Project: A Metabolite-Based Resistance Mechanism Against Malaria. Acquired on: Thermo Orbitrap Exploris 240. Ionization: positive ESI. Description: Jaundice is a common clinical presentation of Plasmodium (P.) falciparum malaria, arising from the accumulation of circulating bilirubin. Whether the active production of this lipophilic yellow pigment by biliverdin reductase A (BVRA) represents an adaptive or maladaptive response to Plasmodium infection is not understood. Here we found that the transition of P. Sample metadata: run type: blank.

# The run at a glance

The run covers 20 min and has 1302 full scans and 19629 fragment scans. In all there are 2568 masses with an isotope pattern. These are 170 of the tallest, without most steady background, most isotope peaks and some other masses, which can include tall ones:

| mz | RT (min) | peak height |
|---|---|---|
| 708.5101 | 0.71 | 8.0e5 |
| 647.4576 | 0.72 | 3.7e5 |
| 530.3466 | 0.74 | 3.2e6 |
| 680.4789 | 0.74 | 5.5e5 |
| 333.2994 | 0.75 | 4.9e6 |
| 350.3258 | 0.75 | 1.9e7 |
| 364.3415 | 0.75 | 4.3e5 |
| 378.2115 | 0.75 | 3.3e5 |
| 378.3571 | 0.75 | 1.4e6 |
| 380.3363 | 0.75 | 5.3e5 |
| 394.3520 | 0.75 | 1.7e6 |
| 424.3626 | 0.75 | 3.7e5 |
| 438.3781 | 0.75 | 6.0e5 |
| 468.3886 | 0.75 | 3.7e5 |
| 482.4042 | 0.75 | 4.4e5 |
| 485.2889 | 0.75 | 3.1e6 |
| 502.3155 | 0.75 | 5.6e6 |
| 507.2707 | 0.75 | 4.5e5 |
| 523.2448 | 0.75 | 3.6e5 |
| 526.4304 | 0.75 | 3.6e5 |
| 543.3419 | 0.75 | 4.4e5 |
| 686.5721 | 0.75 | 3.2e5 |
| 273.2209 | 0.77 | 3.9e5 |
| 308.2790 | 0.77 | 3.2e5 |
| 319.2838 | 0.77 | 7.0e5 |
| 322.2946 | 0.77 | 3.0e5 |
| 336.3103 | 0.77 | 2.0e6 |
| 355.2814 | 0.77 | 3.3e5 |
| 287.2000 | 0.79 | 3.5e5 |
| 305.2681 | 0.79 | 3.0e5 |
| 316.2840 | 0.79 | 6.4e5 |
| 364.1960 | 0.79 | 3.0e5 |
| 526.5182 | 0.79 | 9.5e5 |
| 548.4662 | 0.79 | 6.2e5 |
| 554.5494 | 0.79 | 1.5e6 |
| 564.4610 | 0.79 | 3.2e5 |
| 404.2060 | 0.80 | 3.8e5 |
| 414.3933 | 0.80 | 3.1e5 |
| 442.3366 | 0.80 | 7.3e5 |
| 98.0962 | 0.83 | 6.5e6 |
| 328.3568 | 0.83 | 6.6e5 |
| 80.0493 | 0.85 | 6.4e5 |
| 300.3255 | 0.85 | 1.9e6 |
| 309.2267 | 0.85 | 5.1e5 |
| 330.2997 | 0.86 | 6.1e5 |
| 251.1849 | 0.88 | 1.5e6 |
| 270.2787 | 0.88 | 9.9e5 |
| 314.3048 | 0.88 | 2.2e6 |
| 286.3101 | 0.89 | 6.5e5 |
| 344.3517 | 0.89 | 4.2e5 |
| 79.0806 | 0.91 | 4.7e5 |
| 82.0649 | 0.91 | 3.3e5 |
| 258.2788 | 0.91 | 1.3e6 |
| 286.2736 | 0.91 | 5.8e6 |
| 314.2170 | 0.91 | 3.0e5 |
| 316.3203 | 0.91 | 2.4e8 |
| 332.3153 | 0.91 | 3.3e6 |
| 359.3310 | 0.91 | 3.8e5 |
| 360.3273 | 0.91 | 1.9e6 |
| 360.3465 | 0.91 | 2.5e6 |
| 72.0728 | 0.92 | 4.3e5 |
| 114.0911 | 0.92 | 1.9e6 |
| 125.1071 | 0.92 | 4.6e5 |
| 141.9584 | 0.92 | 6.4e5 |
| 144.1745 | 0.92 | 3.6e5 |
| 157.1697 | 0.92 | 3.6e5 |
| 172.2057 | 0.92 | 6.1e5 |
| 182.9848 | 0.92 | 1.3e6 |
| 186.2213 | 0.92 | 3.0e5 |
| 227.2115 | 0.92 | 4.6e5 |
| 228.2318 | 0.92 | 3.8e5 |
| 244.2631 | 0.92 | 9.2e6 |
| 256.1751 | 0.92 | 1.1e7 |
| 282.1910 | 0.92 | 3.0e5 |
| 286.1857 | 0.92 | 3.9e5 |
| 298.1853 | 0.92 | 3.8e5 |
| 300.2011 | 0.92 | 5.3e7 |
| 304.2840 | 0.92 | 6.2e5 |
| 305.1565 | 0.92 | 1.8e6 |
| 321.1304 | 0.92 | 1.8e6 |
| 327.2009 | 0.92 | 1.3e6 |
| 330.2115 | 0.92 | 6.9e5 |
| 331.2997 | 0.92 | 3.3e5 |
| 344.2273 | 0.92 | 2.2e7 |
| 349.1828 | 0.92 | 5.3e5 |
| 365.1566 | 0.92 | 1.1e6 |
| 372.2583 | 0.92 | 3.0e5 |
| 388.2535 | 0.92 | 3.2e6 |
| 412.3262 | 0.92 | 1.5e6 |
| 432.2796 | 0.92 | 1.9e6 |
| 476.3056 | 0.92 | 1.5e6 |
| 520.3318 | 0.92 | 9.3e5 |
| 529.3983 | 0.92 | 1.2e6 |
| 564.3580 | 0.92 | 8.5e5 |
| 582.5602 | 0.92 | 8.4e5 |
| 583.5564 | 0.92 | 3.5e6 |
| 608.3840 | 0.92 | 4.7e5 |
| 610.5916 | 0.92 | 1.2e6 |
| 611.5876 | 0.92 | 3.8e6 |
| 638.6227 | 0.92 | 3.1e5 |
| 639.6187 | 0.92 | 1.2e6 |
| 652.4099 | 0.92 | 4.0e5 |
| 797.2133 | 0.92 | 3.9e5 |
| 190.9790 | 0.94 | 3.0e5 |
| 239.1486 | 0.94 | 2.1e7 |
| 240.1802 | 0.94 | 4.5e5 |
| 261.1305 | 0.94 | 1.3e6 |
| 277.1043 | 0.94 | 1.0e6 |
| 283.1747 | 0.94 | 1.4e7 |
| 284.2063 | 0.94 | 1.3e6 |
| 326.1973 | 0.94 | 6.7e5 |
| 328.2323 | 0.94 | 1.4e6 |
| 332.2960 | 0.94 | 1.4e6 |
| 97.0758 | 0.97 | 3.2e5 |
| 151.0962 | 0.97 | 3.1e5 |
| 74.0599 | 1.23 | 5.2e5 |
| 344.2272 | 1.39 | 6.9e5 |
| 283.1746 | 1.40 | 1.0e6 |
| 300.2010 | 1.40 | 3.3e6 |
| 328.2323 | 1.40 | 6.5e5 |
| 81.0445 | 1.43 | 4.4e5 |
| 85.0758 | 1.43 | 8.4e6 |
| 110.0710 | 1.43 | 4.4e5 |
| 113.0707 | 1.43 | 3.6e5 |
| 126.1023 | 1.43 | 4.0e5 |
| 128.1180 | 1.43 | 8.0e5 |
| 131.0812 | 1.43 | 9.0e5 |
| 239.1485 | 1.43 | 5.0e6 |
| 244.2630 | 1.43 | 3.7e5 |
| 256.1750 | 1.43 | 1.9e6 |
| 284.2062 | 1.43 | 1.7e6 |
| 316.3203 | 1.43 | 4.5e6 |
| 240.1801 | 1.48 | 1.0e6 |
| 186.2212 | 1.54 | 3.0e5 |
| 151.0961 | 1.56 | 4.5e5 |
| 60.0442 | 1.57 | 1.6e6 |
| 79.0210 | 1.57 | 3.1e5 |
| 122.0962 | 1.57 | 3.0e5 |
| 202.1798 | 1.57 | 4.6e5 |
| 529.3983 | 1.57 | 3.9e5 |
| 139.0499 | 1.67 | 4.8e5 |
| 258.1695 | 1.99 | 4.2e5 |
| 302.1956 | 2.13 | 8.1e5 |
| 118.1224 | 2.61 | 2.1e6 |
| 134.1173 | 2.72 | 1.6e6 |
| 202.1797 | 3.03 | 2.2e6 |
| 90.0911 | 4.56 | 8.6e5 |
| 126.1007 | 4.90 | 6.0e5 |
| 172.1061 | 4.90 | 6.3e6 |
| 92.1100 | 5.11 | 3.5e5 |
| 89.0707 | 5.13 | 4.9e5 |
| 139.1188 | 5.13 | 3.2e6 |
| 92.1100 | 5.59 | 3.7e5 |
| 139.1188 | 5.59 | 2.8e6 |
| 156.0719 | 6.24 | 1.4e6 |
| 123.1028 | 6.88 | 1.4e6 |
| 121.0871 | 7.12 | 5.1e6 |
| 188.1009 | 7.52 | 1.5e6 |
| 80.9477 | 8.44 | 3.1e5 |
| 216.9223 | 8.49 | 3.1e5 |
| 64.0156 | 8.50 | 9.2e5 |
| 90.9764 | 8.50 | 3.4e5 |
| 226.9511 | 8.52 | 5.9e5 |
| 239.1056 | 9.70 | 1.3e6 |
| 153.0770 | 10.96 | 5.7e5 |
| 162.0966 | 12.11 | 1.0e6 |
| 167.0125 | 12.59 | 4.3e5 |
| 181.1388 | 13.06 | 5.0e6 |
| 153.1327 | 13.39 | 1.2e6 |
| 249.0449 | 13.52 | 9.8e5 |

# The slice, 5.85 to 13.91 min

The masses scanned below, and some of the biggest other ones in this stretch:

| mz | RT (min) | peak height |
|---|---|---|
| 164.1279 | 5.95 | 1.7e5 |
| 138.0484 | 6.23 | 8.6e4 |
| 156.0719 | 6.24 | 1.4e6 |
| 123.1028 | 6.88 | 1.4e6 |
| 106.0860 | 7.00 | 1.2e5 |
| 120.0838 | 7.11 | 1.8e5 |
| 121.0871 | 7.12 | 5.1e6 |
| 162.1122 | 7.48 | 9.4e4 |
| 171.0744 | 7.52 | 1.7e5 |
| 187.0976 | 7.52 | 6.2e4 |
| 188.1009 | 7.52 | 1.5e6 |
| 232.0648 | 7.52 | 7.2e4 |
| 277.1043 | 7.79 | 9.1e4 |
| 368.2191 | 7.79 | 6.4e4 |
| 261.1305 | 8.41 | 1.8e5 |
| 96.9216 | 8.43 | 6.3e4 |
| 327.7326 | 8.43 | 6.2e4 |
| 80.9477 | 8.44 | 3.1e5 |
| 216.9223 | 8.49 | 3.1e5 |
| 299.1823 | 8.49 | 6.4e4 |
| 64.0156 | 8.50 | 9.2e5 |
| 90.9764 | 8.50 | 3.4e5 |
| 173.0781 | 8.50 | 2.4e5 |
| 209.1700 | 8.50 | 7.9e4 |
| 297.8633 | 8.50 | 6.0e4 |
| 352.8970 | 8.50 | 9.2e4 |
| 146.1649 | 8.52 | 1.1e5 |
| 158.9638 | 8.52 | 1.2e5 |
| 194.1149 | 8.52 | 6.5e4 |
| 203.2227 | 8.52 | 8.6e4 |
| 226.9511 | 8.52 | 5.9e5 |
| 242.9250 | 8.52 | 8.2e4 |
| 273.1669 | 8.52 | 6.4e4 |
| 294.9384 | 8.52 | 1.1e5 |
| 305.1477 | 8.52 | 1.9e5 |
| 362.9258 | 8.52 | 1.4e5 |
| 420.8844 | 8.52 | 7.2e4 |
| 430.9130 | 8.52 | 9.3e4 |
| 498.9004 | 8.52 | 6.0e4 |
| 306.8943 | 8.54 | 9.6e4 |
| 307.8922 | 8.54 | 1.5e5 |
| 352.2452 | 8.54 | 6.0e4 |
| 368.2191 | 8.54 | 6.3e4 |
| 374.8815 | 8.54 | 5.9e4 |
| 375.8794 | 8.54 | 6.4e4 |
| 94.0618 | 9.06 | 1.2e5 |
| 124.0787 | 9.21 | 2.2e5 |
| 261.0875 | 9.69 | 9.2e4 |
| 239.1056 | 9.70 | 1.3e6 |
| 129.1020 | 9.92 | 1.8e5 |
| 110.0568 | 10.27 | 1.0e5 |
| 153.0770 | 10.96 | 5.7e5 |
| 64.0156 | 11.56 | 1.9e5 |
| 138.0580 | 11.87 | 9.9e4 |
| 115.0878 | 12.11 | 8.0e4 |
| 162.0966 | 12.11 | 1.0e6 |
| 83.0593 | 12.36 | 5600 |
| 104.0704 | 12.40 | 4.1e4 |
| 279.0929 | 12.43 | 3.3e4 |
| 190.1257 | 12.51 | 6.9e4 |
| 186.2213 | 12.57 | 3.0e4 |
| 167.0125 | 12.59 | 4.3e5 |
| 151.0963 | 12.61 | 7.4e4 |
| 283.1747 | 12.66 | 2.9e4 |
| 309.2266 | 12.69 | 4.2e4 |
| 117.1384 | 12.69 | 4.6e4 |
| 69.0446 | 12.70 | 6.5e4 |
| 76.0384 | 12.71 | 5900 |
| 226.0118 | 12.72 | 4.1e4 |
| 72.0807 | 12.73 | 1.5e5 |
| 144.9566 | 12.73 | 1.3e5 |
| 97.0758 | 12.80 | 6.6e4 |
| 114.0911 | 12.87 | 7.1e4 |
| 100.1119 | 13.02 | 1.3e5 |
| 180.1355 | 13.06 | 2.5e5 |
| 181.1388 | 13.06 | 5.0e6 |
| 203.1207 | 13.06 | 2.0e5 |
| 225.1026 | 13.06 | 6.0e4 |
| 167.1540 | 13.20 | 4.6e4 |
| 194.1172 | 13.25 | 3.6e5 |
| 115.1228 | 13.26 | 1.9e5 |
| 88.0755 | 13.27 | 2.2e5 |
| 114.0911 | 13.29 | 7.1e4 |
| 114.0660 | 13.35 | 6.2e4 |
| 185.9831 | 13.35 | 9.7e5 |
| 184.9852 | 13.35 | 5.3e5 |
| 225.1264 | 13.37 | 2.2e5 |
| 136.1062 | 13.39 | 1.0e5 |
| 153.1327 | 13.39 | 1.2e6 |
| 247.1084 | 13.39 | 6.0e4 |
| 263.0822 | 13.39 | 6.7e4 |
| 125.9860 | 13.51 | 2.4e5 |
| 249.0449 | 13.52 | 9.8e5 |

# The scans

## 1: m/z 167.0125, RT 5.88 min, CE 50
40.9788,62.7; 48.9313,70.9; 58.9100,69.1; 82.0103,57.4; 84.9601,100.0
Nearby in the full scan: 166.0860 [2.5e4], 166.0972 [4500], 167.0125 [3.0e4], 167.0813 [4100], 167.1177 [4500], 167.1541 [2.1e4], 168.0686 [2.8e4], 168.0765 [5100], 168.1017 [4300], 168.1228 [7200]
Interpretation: Reads as inorganic or metal-containing ion. (p = 0.65) The spectrum may be mixed.

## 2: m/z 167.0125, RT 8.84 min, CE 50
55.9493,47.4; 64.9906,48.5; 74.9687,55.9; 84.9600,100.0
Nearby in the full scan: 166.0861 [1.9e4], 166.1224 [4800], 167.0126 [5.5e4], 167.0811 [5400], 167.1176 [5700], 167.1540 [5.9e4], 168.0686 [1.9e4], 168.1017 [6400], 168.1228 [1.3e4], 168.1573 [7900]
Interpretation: Reads as inorganic or metal-containing ion. (p = 0.65) The spectrum may be mixed.

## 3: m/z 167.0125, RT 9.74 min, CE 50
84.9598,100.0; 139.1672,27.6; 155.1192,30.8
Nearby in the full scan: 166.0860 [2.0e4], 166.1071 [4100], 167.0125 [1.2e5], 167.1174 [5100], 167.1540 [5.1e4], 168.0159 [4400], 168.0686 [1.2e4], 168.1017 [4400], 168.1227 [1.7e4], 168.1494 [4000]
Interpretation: Reads as inorganic or metal-containing ion. This scan alone may not settle the call. (p = 0.78)

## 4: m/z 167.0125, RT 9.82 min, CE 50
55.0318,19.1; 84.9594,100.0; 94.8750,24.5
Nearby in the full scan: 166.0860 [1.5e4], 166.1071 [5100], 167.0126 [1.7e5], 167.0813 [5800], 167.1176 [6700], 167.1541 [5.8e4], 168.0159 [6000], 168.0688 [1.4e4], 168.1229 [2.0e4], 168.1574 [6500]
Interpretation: Reads as inorganic or metal-containing ion. This scan alone may not settle the call. (p = 0.78)

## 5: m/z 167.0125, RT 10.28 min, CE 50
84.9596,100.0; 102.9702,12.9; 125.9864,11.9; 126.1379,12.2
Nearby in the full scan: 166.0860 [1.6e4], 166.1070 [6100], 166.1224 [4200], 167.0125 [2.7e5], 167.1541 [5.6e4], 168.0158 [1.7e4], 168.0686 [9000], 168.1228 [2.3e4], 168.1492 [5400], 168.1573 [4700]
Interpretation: Reads as inorganic or metal-containing ion. (p = 0.65)

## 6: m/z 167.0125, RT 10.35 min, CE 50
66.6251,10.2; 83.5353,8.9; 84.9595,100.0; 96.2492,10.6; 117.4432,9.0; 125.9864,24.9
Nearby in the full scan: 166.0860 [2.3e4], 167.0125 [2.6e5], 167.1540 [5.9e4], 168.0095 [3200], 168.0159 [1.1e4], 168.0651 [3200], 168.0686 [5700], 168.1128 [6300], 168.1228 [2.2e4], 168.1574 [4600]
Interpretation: Reads as inorganic or metal-containing ion. This scan alone may not settle the call. (p = 0.78)

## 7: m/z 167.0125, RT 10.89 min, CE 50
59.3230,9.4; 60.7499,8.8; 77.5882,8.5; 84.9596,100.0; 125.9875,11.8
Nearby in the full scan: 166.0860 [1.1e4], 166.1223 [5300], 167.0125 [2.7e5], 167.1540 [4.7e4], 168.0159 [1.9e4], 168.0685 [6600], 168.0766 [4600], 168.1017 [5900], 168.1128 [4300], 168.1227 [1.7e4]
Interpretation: Reads as inorganic or metal-containing ion. This scan alone may not settle the call. (p = 0.78)

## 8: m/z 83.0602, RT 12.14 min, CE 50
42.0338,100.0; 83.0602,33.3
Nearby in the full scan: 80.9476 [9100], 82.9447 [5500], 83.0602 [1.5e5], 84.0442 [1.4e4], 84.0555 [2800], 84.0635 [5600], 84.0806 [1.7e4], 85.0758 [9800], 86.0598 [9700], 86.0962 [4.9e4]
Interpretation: The ion is C4H7N2+. This scan alone may not settle the call. (p = 0.97)

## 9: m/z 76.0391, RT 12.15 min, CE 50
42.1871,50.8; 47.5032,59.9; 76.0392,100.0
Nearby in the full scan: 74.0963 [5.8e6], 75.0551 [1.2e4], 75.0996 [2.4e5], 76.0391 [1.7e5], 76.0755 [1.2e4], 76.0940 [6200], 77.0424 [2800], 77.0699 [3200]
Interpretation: Tentative composition C2H6NO2+. This scan alone may not settle the call. Some main peaks are unassigned, so the spectrum may be mixed.

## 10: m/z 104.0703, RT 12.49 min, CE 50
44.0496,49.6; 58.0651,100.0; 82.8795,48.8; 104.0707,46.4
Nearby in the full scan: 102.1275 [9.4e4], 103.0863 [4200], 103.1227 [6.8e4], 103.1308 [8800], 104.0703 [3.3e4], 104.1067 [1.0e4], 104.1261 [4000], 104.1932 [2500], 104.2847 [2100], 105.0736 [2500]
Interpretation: The ion is C4H10NO2+. (p = 1.00).
Chance of each structure for C4H9NO2 [M+H]+:
0.25 N-Ethylglycine, CCNCC(=O)O
0.06 Dimethylglycine, CN(C)CC(=O)O
0.04 3-amino-1-hydroxybutan-2-one, CC(N)C(=O)CO
0.03 Methyl L-alaninate, COC(=O)C(C)N
0.62 other

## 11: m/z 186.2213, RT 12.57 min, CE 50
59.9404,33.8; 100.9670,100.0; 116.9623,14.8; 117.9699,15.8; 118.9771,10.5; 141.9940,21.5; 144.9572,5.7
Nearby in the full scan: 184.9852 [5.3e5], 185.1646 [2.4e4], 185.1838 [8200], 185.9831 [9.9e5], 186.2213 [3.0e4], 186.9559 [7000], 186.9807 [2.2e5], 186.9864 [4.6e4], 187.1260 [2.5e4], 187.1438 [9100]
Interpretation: Tentative composition C12H28N+. The call may need more than this one scan. Some main peaks are unassigned, so the spectrum may be mixed. The spectrum may be mixed.

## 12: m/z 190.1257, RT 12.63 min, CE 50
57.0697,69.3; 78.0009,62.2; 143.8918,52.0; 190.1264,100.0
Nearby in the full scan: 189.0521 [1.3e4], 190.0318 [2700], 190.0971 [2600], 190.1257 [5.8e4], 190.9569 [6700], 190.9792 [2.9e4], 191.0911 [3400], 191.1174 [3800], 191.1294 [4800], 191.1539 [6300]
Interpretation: The ion is C9H20NOS+. (p = 0.98)

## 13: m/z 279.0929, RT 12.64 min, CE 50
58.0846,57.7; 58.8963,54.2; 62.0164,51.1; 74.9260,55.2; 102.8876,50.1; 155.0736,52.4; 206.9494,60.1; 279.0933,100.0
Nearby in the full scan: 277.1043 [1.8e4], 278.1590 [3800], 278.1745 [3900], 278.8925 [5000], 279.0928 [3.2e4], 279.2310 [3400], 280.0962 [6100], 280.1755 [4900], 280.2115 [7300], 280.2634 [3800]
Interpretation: Tentative composition C18H16OP+. This scan alone may not settle the call. Some main peaks are unassigned, so the spectrum may be mixed.

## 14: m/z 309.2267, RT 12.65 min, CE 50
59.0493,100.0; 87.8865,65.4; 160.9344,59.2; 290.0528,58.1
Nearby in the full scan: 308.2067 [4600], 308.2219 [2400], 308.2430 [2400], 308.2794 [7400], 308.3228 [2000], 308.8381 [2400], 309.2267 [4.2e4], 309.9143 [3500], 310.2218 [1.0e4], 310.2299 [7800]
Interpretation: The ion is C15H33O6+. This scan alone may not settle the call. Some main peaks are unassigned, so the spectrum may be mixed.

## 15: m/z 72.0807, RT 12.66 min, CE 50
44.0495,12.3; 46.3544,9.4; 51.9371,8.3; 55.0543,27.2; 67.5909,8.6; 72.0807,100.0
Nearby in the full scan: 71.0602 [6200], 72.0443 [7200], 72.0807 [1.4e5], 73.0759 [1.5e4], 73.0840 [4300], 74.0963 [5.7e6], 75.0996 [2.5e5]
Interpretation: Losses from the precursor: NH3 to 55.0543, C2H4 to 44.0495. Ion C4H10N+, likely [M+H]+ of C4H9N; structure open. (p = 0.83).
Chance of each structure for C4H9N [M+H]+:
0.13 Pyrrolidine, C1CCNC1
0.03 but-1-en-2-amine, C=C(N)CC
0.84 other

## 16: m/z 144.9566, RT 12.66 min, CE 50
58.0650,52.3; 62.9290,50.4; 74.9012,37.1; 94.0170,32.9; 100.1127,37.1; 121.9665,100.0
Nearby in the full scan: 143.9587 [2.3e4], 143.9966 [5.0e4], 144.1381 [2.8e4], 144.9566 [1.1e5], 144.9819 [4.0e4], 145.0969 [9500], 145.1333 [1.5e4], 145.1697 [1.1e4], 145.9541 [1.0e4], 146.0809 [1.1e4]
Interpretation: Reads as inorganic or metal-containing ion. This scan alone may not settle the call. (p = 0.78)

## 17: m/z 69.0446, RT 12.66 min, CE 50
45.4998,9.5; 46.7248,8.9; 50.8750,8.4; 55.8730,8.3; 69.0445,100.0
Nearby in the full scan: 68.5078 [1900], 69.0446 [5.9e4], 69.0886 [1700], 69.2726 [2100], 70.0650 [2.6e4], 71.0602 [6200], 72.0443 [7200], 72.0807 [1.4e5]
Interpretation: The ion is C3H5N2+. May be an in-source fragment.

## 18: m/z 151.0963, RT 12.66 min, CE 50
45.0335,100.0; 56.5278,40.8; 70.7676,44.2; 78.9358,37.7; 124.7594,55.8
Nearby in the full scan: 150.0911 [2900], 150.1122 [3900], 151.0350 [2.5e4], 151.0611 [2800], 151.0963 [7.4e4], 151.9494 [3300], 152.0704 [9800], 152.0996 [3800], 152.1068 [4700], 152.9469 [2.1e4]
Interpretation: Ion C6H15O4+, likely [M+H]+ of C6H14O4; structure open. Some main peaks are unassigned, so the spectrum may be mixed.

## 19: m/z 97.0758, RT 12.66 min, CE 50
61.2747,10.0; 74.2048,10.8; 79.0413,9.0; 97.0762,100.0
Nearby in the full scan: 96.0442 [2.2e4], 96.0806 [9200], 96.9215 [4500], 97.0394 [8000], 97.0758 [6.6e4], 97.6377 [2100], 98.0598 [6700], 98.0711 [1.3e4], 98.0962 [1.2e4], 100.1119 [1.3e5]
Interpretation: The ion is C5H9N2+. This scan alone may not settle the call.

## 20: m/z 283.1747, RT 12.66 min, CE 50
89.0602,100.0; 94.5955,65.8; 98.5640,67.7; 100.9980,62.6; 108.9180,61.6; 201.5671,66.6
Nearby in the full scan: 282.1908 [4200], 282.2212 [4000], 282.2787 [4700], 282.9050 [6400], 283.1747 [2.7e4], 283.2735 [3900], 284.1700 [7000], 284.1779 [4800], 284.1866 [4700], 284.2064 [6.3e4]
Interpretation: Tentative composition C12H27O7+. Some main peaks are unassigned, so the spectrum may be mixed.

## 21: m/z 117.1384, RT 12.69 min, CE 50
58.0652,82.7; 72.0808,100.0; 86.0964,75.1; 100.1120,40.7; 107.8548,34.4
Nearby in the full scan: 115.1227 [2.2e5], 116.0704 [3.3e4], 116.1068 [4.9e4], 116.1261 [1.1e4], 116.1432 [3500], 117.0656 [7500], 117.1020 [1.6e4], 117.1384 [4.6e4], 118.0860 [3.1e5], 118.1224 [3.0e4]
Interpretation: Ion C6H17N2+, likely [M+H]+ of C6H16N2; structure open. (p = 0.72)

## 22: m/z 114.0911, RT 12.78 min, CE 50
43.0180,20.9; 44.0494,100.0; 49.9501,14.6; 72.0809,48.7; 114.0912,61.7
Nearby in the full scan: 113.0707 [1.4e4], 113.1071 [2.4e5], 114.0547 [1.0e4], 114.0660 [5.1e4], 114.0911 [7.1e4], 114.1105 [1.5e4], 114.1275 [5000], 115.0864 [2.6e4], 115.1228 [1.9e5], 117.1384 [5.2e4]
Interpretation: Losses from the precursor: C2H2O to 72.0809. Tentative composition C6H12NO+. (p = 0.69) The spectrum may be mixed.

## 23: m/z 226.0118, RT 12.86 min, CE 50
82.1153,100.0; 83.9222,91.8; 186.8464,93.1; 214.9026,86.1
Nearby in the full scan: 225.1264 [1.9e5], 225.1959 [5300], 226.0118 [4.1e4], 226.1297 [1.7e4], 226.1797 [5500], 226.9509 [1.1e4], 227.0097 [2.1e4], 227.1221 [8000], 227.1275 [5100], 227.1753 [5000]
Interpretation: Reads as inorganic or metal-containing ion. (p = 0.65)

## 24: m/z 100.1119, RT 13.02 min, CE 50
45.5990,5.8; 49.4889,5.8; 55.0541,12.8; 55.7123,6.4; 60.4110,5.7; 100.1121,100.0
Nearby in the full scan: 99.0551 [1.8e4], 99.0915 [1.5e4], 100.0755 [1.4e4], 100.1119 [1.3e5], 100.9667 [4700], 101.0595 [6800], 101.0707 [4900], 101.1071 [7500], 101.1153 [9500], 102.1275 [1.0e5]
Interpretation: Losses from the precursor: C2H7N to 55.0541. The ion is C6H14N+. This scan alone may not settle the call.

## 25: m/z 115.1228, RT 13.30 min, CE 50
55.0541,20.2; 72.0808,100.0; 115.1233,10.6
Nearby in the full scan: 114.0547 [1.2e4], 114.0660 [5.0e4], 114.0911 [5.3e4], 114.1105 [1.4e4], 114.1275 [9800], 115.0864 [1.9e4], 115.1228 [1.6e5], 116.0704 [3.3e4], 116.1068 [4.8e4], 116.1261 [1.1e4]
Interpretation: Ion C6H15N2+, likely [M+H]+ of C6H14N2; structure open. (p = 0.74).
Chance of each structure for C6H14N2 [M+H]+:
0.05 2,4,5-trimethylimidazolidine, CC1NC(C)C(C)N1
0.04 2-methyl-1,3-diazepane, CC1NCCCCN1
0.04 N'-ethenylbutane-1,4-diamine, C=CNCCCCN
0.03 2-(aziridin-1-yl)-2-methylpropan-1-amine, CC(C)(CN)N1CC1
0.84 other

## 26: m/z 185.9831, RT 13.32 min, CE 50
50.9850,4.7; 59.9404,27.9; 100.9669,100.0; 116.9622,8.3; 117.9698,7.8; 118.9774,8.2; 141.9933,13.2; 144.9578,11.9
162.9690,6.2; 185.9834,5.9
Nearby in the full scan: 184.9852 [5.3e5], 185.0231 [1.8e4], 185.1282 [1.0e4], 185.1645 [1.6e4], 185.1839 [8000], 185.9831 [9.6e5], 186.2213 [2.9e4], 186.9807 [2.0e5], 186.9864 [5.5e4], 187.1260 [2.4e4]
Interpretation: Reads as inorganic or metal-containing ion. (p = 0.80)

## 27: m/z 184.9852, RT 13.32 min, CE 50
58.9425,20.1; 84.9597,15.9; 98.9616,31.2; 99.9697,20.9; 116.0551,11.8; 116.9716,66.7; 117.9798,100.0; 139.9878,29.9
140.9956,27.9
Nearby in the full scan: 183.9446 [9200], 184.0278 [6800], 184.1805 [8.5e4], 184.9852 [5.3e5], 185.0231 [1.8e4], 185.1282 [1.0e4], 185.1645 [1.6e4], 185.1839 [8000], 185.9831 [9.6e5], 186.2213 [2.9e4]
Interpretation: Reads as inorganic or metal-containing ion. (p = 0.80)

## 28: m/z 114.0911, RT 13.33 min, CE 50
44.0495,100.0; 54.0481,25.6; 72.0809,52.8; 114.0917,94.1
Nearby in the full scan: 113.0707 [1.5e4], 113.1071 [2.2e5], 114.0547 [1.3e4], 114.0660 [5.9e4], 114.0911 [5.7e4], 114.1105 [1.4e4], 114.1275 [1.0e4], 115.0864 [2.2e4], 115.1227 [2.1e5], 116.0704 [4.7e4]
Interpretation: Losses from the precursor: C2H2O to 72.0809. Ion C6H12NO+, likely [M+H]+ of C6H11NO; structure open. (p = 0.73) The spectrum may be mixed.
Chance of each structure for C6H11NO [M+H]+:
0.09 1-(2,3-dimethylaziridin-1-yl)ethanone, CC(=O)N1C(C)C1C
0.05 N-acetylpyrrolidine, CC(=O)N1CCCC1
0.04 1-(2,2-dimethylaziridin-1-yl)ethanone, CC(=O)N1CC1(C)C
0.82 other

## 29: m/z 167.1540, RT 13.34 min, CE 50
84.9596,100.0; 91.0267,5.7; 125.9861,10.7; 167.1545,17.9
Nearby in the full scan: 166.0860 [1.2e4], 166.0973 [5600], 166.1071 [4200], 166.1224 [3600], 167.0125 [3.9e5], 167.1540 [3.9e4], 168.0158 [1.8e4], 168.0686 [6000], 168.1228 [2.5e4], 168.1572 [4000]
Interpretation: Reads as inorganic or metal-containing ion. This scan alone may not settle the call. (p = 0.78) The spectrum may be mixed.

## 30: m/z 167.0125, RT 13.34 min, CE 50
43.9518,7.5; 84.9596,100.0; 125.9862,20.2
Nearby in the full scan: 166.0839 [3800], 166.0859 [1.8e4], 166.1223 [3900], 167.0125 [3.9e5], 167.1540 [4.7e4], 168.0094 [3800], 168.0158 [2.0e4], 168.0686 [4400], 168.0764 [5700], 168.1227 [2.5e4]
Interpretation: Reads as inorganic or metal-containing ion. This scan alone may not settle the call. (p = 0.78)

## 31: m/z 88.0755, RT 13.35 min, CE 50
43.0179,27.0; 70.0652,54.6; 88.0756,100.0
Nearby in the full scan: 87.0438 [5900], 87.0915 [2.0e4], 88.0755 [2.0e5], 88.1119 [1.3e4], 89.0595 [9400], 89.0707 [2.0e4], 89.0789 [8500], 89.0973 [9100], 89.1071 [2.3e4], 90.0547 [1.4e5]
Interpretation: Losses from the precursor: H2O to 70.0652, C2H7N to 43.0179. Ion C4H10NO+, likely [M+H]+ of C4H9NO; structure open. (p = 0.88).
Chance of each structure for C4H9NO [M+H]+:
0.24 Dimethylacetamide, CC(=O)N(C)C
0.07 3-aminobutan-2-one, CC(=O)C(C)N
0.04 pyrrolidin-3-ol, OC1CCNC1
0.03 2-(1-Aziridinyl)ethanol, OCCN1CC1
0.62 other

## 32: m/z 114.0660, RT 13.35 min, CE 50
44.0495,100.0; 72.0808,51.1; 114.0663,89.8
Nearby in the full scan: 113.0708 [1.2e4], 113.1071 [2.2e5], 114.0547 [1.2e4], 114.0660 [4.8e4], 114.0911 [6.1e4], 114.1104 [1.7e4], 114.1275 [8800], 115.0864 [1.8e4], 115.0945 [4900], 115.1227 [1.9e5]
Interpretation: The ion is C4H8N3O+. This scan alone may not settle the call. (p = 0.98) The spectrum may be mixed.
Chance of each structure for C4H7N3O [M+H]+:
0.23 Creatinine, CN1CC(=O)NC1=N
0.77 other

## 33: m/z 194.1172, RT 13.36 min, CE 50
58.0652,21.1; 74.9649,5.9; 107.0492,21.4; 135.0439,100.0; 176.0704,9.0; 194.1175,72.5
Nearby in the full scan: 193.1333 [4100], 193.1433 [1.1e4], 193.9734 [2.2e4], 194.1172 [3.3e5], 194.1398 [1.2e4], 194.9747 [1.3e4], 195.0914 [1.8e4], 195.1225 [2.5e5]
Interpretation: Losses from the precursor: C3H9N to 135.0439.

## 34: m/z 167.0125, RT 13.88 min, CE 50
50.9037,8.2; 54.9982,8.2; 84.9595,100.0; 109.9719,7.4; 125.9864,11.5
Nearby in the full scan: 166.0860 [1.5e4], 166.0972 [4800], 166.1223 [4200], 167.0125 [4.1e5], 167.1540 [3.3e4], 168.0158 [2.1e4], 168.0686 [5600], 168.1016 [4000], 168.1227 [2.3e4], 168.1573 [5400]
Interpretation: Reads as inorganic or metal-containing ion. (p = 0.65)

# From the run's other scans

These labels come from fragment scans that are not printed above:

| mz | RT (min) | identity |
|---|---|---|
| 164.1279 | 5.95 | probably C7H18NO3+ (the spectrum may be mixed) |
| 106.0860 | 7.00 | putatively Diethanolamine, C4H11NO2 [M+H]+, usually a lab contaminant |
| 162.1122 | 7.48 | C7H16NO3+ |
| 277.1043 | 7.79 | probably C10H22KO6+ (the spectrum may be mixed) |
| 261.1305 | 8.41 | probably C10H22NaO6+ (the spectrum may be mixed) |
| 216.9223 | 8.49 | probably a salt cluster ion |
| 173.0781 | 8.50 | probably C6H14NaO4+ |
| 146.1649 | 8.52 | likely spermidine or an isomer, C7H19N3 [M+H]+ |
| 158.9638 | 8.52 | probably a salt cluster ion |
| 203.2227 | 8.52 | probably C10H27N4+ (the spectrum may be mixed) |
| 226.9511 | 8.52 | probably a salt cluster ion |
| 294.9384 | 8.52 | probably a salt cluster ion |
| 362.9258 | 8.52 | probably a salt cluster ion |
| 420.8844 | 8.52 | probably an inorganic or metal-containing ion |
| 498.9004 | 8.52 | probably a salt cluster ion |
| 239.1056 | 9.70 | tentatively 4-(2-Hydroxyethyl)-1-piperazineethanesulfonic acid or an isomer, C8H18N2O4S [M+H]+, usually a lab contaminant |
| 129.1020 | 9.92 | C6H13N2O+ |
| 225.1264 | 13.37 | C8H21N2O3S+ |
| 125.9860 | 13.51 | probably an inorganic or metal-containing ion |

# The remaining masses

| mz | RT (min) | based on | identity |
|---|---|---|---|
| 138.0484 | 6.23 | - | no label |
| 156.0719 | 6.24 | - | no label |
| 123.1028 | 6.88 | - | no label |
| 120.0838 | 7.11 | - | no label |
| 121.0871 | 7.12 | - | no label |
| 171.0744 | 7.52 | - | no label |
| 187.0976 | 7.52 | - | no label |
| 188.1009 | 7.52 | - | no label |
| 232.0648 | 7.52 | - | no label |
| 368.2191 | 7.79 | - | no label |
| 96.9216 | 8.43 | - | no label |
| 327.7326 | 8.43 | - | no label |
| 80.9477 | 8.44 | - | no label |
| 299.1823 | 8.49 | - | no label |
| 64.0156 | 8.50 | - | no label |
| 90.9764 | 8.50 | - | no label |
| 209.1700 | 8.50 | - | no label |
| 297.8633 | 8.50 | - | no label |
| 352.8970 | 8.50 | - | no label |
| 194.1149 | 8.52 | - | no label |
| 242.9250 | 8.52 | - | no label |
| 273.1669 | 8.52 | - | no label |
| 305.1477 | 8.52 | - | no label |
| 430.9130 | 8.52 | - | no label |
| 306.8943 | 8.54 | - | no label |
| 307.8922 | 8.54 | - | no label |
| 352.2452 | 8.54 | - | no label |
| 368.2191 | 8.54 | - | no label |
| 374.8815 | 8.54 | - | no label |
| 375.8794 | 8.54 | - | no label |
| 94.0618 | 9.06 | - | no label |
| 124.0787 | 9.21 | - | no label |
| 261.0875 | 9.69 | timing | probably [M+Na]+ of the molecule that gives 239.1056 (C8H18N2O4S), usually a lab contaminant |
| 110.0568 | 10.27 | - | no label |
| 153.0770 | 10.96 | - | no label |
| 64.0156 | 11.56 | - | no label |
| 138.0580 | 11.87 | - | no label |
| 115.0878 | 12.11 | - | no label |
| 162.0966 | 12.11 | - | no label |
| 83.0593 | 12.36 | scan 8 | probably C4H7N2+ |
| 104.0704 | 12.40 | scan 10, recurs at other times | C4H10NO2+ (perhaps background, or a peak's tail) |
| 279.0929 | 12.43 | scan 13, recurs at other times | tentatively C18H16OP+ (the spectrum may be mixed) (perhaps background, or a peak's tail) |
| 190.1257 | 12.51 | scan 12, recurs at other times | C9H20NOS+ (perhaps background, or a peak's tail) |
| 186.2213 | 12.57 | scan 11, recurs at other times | tentatively C12H28N+ (the spectrum may be mixed) (perhaps background, or a peak's tail) |
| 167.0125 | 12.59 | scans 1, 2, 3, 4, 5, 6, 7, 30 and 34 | probably an inorganic or metal-containing ion |
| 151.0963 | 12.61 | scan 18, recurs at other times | probably C6H14O4 [M+H]+ (the spectrum may be mixed) (perhaps background, or a peak's tail) |
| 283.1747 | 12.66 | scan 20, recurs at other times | tentatively C12H27O7+ (the spectrum may be mixed) (perhaps background, or a peak's tail) |
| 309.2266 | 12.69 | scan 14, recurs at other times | probably C15H33O6+ (the spectrum may be mixed) (perhaps background, or a peak's tail) |
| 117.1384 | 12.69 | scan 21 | probably C6H16N2 [M+H]+ |
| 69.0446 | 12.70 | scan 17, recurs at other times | probably C3H5N2+ (perhaps background, or a peak's tail) |
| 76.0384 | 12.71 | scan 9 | tentatively C2H6NO2+ (the spectrum may be mixed) |
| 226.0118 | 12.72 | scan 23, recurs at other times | probably an inorganic or metal-containing ion (perhaps background, or a peak's tail) |
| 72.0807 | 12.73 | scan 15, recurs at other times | probably C4H9N [M+H]+ (perhaps background, or a peak's tail) |
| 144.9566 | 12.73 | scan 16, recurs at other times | probably an inorganic or metal-containing ion (perhaps background, or a peak's tail) |
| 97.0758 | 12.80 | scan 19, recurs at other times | probably C5H9N2+ (perhaps background, or a peak's tail) |
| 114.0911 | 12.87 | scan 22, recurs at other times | tentatively C6H12NO+ (the spectrum may be mixed) (perhaps background, or a peak's tail) |
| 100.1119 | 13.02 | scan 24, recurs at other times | probably C6H14N+ (perhaps background, or a peak's tail) |
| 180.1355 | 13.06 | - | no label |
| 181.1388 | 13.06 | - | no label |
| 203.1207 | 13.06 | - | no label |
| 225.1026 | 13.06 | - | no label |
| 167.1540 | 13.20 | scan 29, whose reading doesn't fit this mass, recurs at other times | no label (perhaps background, or a peak's tail) |
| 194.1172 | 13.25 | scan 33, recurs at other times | no label (perhaps background, or a peak's tail) |
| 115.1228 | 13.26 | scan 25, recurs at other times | probably C6H14N2 [M+H]+ (perhaps background, or a peak's tail) |
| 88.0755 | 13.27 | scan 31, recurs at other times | probably C4H9NO [M+H]+ (perhaps background, or a peak's tail) |
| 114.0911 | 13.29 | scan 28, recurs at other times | probably C6H11NO [M+H]+ (the spectrum may be mixed) (perhaps background, or a peak's tail) |
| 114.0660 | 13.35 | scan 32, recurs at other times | probably C4H8N3O+ (the spectrum may be mixed) (perhaps background, or a peak's tail) |
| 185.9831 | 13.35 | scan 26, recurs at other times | probably an inorganic or metal-containing ion (perhaps background, or a peak's tail) |
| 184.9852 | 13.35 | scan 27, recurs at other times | probably an inorganic or metal-containing ion (perhaps background, or a peak's tail) |
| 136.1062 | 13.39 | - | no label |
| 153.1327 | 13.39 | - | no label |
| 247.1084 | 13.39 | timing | probably [M+Na]+ of the molecule that gives 225.1264 (C8H20N2O3S) |
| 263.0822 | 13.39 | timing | probably [M+K]+ of the molecule that gives 225.1264 (C8H20N2O3S) |
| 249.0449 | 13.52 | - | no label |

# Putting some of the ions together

- At 9.70 min, 2 masses probably come from one molecule, tentatively 4-(2-Hydroxyethyl)-1-piperazineethanesulfonic acid or an isomer (C8H18N2O4S), usually a lab contaminant: 239.1056 [M+H]+ and 261.0875 [M+Na]+.
- At 13.37 min, 3 masses probably come from one molecule, C8H20N2O3S: 225.1264 [M+H]+, 247.1084 [M+Na]+ and 263.0822 [M+K]+.